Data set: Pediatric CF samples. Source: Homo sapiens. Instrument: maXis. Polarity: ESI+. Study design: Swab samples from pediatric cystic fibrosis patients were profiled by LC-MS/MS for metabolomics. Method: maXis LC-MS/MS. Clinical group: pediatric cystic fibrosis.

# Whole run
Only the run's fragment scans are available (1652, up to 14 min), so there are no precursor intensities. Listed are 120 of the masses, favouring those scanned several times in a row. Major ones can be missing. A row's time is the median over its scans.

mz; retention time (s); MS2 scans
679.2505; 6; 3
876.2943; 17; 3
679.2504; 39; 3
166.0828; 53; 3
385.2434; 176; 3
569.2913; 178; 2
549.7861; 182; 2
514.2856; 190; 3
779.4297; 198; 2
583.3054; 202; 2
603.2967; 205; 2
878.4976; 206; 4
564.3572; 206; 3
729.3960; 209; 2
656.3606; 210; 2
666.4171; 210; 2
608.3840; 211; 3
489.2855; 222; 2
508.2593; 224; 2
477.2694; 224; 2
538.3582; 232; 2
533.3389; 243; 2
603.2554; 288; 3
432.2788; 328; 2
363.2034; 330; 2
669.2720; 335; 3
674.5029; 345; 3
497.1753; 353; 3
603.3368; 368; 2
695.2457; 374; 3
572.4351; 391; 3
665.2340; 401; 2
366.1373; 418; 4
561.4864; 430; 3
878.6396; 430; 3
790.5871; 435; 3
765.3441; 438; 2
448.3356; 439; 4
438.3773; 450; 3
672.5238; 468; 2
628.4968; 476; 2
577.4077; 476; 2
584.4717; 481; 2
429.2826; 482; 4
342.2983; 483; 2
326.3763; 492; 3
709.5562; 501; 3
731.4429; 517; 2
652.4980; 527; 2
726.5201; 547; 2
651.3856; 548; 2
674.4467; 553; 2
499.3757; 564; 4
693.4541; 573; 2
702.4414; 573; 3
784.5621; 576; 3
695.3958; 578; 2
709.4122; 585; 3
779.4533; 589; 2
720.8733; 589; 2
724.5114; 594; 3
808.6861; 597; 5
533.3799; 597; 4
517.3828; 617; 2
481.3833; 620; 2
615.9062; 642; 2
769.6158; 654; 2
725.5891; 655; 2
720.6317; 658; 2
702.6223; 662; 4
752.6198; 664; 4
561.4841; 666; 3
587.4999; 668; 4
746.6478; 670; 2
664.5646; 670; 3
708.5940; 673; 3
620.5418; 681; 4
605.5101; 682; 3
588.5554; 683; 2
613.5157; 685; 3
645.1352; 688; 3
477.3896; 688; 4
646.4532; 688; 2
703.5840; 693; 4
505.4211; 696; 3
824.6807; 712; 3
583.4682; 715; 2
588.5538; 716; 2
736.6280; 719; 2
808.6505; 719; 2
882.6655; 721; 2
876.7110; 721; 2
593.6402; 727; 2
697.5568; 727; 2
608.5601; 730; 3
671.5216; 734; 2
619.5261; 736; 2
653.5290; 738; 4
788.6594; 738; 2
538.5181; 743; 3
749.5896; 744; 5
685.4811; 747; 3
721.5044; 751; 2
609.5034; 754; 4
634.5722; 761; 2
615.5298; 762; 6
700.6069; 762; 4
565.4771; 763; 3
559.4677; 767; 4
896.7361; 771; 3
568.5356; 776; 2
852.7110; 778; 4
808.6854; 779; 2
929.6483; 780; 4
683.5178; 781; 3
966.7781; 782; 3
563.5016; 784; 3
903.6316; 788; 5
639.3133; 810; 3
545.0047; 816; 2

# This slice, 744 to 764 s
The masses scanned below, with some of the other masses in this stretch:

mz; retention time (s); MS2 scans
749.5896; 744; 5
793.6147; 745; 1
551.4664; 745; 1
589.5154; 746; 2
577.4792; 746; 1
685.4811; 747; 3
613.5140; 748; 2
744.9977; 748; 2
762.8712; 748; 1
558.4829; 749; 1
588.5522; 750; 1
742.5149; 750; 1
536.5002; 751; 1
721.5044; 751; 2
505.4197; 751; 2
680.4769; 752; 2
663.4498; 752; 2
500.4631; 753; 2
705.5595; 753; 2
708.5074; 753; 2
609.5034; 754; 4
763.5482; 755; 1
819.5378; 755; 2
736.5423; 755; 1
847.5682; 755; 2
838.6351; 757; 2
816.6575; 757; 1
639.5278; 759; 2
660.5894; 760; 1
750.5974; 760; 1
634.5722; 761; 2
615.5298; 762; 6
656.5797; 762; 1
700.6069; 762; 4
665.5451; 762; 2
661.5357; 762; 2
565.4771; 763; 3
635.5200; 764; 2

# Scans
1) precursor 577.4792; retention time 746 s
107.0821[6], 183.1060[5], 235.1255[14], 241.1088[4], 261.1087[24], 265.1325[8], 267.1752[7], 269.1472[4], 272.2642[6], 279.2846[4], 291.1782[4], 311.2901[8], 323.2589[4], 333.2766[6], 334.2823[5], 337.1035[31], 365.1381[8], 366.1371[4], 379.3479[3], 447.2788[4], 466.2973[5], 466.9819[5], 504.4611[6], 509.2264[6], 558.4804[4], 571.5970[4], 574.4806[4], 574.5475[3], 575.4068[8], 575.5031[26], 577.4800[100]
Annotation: Best ion formula, uncertain: C34H66NaO5+. This ion alone may not settle the call.

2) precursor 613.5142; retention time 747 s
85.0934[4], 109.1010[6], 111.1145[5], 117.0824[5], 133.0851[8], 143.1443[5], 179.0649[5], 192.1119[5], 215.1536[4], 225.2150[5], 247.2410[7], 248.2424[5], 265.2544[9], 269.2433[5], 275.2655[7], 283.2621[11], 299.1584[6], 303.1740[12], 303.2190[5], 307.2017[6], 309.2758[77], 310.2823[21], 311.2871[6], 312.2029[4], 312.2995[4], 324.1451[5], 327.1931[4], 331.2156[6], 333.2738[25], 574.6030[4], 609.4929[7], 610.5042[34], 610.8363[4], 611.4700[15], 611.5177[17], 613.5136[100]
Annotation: C38H70NaO4+; most likely C38H70O4 as [M+Na]+. No structure assigned.
Peak assignments:
  613.5136 precursor
  333.2738 C20H38NaO2+
  309.2758 C18H38NaO2+
  283.2621 C18H35O2+
  247.2410 C18H31+
  109.1010 C8H13+
Ranked candidates for C38H70O4 [M+Na]+:
  Polyoxyethylene dioleate, CCCCCCCCC=CCCCCCCCC(=O)OCCOC(=O)CCCCCCCC=CCCCCCCCC 0.49
  Coixenolide, CCCCCCC=CCCCCCCCCCC(=O)OC(C)C(C)OC(=O)CCCCCCCC=CCCCCCC 0.14
  20-[(9Z,12Z)-octadeca-9,12-dienoyl]oxyicosanoic acid, CCCCCC=CCC=CCCCCCCCC(=O)OCCCCCCCCCCCCCCCCCCCC(=O)O 0.06
  none of these 0.31

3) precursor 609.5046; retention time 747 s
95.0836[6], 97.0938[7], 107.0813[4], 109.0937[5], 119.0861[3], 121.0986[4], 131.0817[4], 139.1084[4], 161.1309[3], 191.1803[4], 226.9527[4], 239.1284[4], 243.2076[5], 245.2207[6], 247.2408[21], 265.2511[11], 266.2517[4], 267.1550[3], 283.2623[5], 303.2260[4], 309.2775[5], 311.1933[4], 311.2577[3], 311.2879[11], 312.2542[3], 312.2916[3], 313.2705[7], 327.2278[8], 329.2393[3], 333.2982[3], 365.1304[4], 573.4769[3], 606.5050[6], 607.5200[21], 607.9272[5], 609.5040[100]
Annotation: Best ion formula, uncertain: C37H69O6+. This scan alone may not settle the call.

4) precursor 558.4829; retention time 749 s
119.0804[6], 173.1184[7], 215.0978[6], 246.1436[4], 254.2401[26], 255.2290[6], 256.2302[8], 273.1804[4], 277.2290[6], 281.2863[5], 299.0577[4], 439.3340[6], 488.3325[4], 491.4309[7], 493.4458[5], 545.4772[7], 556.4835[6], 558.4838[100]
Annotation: Best ion formula, uncertain: C34H65NNaO3+. This ion alone may not settle the call.

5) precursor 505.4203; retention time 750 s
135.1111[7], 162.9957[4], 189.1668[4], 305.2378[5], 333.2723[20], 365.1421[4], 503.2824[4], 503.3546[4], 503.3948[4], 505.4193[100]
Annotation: Best ion formula, uncertain: C30H58NaO4+. This ion alone may not settle the call.

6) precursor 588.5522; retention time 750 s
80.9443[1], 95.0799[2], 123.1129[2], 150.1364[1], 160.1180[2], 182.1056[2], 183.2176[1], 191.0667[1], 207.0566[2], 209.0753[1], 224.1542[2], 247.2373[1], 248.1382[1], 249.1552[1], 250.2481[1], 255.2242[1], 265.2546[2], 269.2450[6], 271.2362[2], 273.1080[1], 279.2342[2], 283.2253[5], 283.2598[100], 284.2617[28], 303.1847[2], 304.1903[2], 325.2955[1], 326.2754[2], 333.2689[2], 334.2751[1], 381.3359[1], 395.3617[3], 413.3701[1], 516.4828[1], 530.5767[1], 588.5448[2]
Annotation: Best ion formula, uncertain: C35H74NO5+. This scan alone may not settle the call. Much of the strong signal is not assigned to this ion.

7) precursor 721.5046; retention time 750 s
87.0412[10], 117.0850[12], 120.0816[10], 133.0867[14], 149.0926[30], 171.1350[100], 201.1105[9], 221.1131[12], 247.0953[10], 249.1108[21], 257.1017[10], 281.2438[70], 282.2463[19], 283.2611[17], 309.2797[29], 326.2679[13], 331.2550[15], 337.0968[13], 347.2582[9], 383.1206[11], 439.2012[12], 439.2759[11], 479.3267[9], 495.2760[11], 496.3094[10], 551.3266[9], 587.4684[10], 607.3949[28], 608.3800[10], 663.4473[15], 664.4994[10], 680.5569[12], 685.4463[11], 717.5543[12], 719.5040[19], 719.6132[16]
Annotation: Best ion formula, uncertain: C44H70N2O4P+. This ion alone may not settle the call.

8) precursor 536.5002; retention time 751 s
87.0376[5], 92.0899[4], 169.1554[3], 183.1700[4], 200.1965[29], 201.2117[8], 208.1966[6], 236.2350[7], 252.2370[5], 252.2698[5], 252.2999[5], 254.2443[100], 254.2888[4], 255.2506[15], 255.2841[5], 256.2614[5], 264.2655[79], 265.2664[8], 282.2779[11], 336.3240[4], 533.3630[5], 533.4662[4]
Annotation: Best ion formula, uncertain: C34H66NO3+. Much of the strong signal is not assigned to this ion.

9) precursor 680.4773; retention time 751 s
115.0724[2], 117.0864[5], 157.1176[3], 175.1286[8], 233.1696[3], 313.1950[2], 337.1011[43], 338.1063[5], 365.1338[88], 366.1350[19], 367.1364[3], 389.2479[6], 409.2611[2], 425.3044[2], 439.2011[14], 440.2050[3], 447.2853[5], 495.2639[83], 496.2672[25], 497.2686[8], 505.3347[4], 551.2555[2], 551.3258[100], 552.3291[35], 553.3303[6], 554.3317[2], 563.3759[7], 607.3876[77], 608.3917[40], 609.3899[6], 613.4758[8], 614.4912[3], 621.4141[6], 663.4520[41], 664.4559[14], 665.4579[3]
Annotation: [M+NH4]+ of C42H63O4P, probably Tris(2,4-di-tert-butylphenyl)phosphate, CC(C)(C)c1ccc(OP(=O)(Oc2ccc(C(C)(C)C)cc2C(C)(C)C)Oc2ccc(C(C)(C)C)cc2C(C)(C)C)c(C(C)(C)C)c1. Class: Organic phosphoric acids and derivatives. This scan alone may not settle the call.
Peak assignments:
  663.4520 C42H64O4P+ (loss of NH3)
  607.3876 C38H56O4P+ (loss of C4H11N)
  551.3258 C34H48O4P+
  495.2639 C30H40O4P+
  439.2011 C26H32O4P+
Ranked candidates for C42H63O4P [M+NH4]+:
  Tris(2,4-di-tert-butylphenyl)phosphate, CC(C)(C)c1ccc(OP(=O)(Oc2ccc(C(C)(C)C)cc2C(C)(C)C)Oc2ccc(C(C)(C)C)cc2C(C)(C)C)c(C(C)(C)C)c1 0.73
  none of these 0.27

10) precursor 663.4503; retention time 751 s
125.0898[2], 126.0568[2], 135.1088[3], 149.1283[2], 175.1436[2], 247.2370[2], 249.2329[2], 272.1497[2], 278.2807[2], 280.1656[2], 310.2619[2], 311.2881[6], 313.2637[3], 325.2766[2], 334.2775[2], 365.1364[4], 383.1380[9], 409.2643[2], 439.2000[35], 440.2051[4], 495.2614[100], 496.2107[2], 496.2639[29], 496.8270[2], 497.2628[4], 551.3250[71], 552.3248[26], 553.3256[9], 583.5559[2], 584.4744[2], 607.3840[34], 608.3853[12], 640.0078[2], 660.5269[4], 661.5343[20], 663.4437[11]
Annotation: Elutes with scan 9, and together they fit one molecule, C42H63O4P, as [M+NH4]+ there and [M+H]+ here. The ion is then C42H64O4P+.

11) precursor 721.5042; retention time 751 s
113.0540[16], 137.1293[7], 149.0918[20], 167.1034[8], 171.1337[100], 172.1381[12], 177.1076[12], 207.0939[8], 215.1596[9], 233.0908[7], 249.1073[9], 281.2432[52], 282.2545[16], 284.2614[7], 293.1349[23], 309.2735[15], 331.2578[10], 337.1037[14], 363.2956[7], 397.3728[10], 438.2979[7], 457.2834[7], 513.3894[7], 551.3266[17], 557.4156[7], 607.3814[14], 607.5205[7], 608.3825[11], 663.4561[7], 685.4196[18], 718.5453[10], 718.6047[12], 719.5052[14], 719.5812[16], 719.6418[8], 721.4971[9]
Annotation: Best ion formula, uncertain: C44H70N2O4P+. This ion alone may not settle the call. Much of the strong signal is not assigned to this ion.

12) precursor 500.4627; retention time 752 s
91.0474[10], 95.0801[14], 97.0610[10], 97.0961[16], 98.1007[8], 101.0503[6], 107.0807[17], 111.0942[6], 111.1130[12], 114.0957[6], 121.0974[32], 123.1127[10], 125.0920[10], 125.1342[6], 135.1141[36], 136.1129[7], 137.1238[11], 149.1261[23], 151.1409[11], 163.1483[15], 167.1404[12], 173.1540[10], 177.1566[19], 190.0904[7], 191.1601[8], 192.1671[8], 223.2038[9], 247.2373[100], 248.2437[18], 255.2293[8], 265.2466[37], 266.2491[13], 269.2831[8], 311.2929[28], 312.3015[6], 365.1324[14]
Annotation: Small ions: 173.1540 C10H21O2+, 163.1483 C12H19+, 107.0807 C3H11N2O2+.

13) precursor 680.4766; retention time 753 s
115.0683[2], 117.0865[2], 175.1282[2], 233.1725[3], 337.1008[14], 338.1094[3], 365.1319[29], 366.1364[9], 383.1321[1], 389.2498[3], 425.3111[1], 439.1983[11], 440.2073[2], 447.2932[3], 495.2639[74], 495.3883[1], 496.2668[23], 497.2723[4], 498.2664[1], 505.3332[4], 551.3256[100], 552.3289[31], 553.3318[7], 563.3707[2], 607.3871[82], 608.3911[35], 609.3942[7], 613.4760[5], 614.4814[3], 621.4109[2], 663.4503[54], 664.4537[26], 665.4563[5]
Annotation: [M+NH4]+ of C42H63O4P, probably Tris(2,4-di-tert-butylphenyl)phosphate, CC(C)(C)c1ccc(OP(=O)(Oc2ccc(C(C)(C)C)cc2C(C)(C)C)Oc2ccc(C(C)(C)C)cc2C(C)(C)C)c(C(C)(C)C)c1.
Peak assignments:
  663.4503 C42H64O4P+ (loss of NH3)
  607.3871 C38H56O4P+ (loss of C4H11N)
  551.3256 C34H48O4P+
  495.2639 C30H40O4P+
Ranked candidates for C42H63O4P [M+NH4]+:
  Tris(2,4-di-tert-butylphenyl)phosphate, CC(C)(C)c1ccc(OP(=O)(Oc2ccc(C(C)(C)C)cc2C(C)(C)C)Oc2ccc(C(C)(C)C)cc2C(C)(C)C)c(C(C)(C)C)c1 0.74
  none of these 0.26

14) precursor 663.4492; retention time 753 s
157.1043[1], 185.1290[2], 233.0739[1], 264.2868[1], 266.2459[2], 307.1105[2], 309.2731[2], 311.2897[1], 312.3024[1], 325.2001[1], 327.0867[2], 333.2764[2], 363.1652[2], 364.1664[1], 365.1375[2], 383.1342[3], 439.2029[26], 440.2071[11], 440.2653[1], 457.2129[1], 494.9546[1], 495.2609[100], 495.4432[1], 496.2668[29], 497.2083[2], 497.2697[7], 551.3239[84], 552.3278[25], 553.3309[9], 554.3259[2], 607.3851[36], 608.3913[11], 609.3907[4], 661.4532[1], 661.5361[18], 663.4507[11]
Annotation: Comes out with scan 9, and the two masses fit one molecule, C42H63O4P, as [M+NH4]+ there and [M+H]+ here. The ion is then C42H64O4P+.

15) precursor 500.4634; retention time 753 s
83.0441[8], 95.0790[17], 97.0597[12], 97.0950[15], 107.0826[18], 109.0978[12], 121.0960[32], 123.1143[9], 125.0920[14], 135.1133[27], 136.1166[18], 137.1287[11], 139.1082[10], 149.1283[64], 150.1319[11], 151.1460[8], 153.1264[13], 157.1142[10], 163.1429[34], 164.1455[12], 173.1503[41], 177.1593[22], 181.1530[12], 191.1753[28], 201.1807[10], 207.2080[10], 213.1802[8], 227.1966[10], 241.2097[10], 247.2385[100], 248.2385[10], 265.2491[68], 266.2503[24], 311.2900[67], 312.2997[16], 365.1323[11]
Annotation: Best ion formula, uncertain: C30H62NO4+. This scan alone may not settle the call. Much of the strong signal is not assigned to this ion.

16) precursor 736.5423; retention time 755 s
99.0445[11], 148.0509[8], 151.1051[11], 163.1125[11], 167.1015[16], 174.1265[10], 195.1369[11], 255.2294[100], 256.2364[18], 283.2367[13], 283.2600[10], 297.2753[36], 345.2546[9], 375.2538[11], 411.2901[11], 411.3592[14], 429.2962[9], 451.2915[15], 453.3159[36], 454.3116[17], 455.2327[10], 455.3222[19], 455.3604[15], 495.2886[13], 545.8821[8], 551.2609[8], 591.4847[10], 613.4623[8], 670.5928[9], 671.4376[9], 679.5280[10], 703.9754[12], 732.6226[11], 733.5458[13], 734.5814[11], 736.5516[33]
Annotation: Small ions: 174.1265 C12H16N+, 99.0445 C5H7O2+.

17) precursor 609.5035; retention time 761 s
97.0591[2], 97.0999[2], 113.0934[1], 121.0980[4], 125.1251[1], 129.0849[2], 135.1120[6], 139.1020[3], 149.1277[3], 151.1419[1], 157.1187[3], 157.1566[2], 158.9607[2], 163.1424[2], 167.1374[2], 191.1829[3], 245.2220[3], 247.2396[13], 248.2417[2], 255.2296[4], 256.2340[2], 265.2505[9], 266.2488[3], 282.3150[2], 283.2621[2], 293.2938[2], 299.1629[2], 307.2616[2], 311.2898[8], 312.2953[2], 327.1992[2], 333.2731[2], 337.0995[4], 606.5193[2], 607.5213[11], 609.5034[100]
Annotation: Best ion formula, uncertain: C37H69O6+. This scan alone may not settle the call.

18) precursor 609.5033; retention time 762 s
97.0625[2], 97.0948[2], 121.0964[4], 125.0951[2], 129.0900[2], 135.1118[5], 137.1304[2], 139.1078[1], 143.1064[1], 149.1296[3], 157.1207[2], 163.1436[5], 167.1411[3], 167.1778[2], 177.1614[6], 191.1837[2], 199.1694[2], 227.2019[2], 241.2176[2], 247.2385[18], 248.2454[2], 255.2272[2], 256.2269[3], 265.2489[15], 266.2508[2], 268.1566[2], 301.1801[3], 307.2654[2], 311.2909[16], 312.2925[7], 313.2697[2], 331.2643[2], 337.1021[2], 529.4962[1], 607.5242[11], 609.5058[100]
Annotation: Best ion formula, uncertain: C37H69O6+. This scan alone may not settle the call.

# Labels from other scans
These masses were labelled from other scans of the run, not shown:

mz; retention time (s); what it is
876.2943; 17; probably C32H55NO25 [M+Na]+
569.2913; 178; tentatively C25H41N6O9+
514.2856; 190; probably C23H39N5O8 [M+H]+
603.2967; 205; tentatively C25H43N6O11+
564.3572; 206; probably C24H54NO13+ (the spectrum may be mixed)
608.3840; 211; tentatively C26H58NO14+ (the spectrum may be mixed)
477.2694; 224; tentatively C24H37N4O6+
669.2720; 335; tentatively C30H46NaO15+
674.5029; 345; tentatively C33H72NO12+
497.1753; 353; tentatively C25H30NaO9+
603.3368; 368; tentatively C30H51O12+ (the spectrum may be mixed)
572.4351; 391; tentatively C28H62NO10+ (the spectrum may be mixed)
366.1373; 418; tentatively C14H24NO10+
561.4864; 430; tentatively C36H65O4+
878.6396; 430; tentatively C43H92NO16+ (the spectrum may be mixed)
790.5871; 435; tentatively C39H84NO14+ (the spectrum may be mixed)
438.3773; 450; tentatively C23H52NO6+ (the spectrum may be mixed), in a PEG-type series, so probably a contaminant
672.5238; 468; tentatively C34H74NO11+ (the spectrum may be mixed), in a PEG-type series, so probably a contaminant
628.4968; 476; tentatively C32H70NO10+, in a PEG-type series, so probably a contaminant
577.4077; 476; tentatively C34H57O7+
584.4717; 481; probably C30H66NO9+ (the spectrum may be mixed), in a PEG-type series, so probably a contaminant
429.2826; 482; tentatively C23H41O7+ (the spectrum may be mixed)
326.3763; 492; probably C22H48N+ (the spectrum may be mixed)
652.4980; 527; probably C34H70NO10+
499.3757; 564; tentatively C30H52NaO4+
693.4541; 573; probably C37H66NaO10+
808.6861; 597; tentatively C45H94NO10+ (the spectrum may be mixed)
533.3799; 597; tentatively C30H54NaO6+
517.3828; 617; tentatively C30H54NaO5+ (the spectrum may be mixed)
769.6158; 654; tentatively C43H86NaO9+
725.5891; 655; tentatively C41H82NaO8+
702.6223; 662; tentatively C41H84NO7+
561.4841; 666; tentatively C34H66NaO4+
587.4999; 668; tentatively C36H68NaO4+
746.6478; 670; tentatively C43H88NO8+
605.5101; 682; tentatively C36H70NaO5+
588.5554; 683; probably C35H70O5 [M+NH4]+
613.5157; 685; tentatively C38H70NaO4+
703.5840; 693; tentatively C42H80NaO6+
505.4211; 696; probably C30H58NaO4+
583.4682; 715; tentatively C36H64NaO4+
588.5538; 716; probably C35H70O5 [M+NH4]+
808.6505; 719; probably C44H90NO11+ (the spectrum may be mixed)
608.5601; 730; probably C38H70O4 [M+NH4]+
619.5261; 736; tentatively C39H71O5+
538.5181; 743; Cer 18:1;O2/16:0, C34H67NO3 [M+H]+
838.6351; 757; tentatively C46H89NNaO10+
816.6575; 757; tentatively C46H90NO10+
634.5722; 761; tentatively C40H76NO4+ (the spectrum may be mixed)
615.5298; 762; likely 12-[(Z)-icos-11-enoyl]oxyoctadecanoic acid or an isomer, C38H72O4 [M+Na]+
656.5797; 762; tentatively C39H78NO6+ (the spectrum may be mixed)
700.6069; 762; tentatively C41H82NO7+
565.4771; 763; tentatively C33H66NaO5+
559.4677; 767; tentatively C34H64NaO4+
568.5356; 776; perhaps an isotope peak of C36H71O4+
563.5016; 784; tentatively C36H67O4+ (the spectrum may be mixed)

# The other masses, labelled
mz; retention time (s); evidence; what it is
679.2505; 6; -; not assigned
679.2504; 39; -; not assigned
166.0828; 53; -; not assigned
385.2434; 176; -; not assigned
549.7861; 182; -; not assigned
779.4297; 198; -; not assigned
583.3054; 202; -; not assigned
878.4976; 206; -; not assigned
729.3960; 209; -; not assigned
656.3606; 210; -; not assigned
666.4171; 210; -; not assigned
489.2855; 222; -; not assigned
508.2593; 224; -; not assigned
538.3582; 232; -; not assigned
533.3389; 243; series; probably a PEG-type polymer or detergent, in a series 44.026 Da apart in neutral mass
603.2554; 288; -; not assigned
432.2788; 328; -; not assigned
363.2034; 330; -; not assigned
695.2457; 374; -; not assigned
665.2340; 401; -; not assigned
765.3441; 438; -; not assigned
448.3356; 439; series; probably a PEG-type polymer or detergent, in a series 44.026 Da apart in neutral mass
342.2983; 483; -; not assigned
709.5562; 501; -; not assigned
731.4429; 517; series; probably a PEG-type polymer or detergent, in a series 44.026 Da apart in neutral mass
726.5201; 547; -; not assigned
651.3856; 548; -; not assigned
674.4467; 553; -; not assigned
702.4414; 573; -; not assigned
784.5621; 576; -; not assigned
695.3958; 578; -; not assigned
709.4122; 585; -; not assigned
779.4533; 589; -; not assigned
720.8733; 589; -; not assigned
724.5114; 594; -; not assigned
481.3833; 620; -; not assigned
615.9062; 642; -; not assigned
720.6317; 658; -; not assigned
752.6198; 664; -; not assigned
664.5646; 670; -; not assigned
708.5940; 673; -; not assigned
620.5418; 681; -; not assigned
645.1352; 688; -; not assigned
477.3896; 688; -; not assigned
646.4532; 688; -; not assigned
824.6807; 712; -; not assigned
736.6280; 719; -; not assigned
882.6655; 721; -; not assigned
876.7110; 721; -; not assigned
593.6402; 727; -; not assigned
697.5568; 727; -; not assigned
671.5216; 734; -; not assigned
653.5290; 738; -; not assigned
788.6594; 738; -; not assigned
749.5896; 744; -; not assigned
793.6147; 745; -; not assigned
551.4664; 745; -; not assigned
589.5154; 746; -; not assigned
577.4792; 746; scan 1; tentatively C34H66NaO5+
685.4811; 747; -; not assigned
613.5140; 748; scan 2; probably C38H70O4 [M+Na]+
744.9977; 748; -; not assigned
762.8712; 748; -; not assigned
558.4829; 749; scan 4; tentatively C34H65NNaO3+
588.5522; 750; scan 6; tentatively C35H74NO5+ (the spectrum may be mixed)
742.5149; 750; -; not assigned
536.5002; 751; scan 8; tentatively C34H66NO3+ (the spectrum may be mixed)
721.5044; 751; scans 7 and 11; tentatively C44H70N2O4P+
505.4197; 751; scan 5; tentatively C30H58NaO4+
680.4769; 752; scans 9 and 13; likely Tris(2,4-di-tert-butylphenyl)phosphate, C42H63O4P [M+NH4]+, usually a lab contaminant
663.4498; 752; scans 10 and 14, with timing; probably [M+H]+ of the molecule that gives 680.4769 (likely Tris(2,4-di-tert-butylphenyl)phosphate), usually a lab contaminant
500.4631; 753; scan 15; tentatively C30H62NO4+ (the spectrum may be mixed)
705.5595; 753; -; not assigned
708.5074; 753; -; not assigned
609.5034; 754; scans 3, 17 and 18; tentatively C37H69O6+
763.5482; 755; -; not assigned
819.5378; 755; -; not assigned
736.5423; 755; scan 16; not assigned
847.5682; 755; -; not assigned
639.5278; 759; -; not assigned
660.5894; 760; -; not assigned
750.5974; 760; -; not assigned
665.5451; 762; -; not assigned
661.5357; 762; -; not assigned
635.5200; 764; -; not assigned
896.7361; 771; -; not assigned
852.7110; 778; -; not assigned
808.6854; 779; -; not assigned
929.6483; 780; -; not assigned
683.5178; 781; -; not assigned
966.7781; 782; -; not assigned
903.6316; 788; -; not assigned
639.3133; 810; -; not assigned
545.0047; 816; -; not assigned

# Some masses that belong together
- At 752 s, 2 masses probably come from one molecule, likely Tris(2,4-di-tert-butylphenyl)phosphate (C42H63O4P), usually a lab contaminant: 680.4769 [M+NH4]+ and 663.4498 [M+H]+.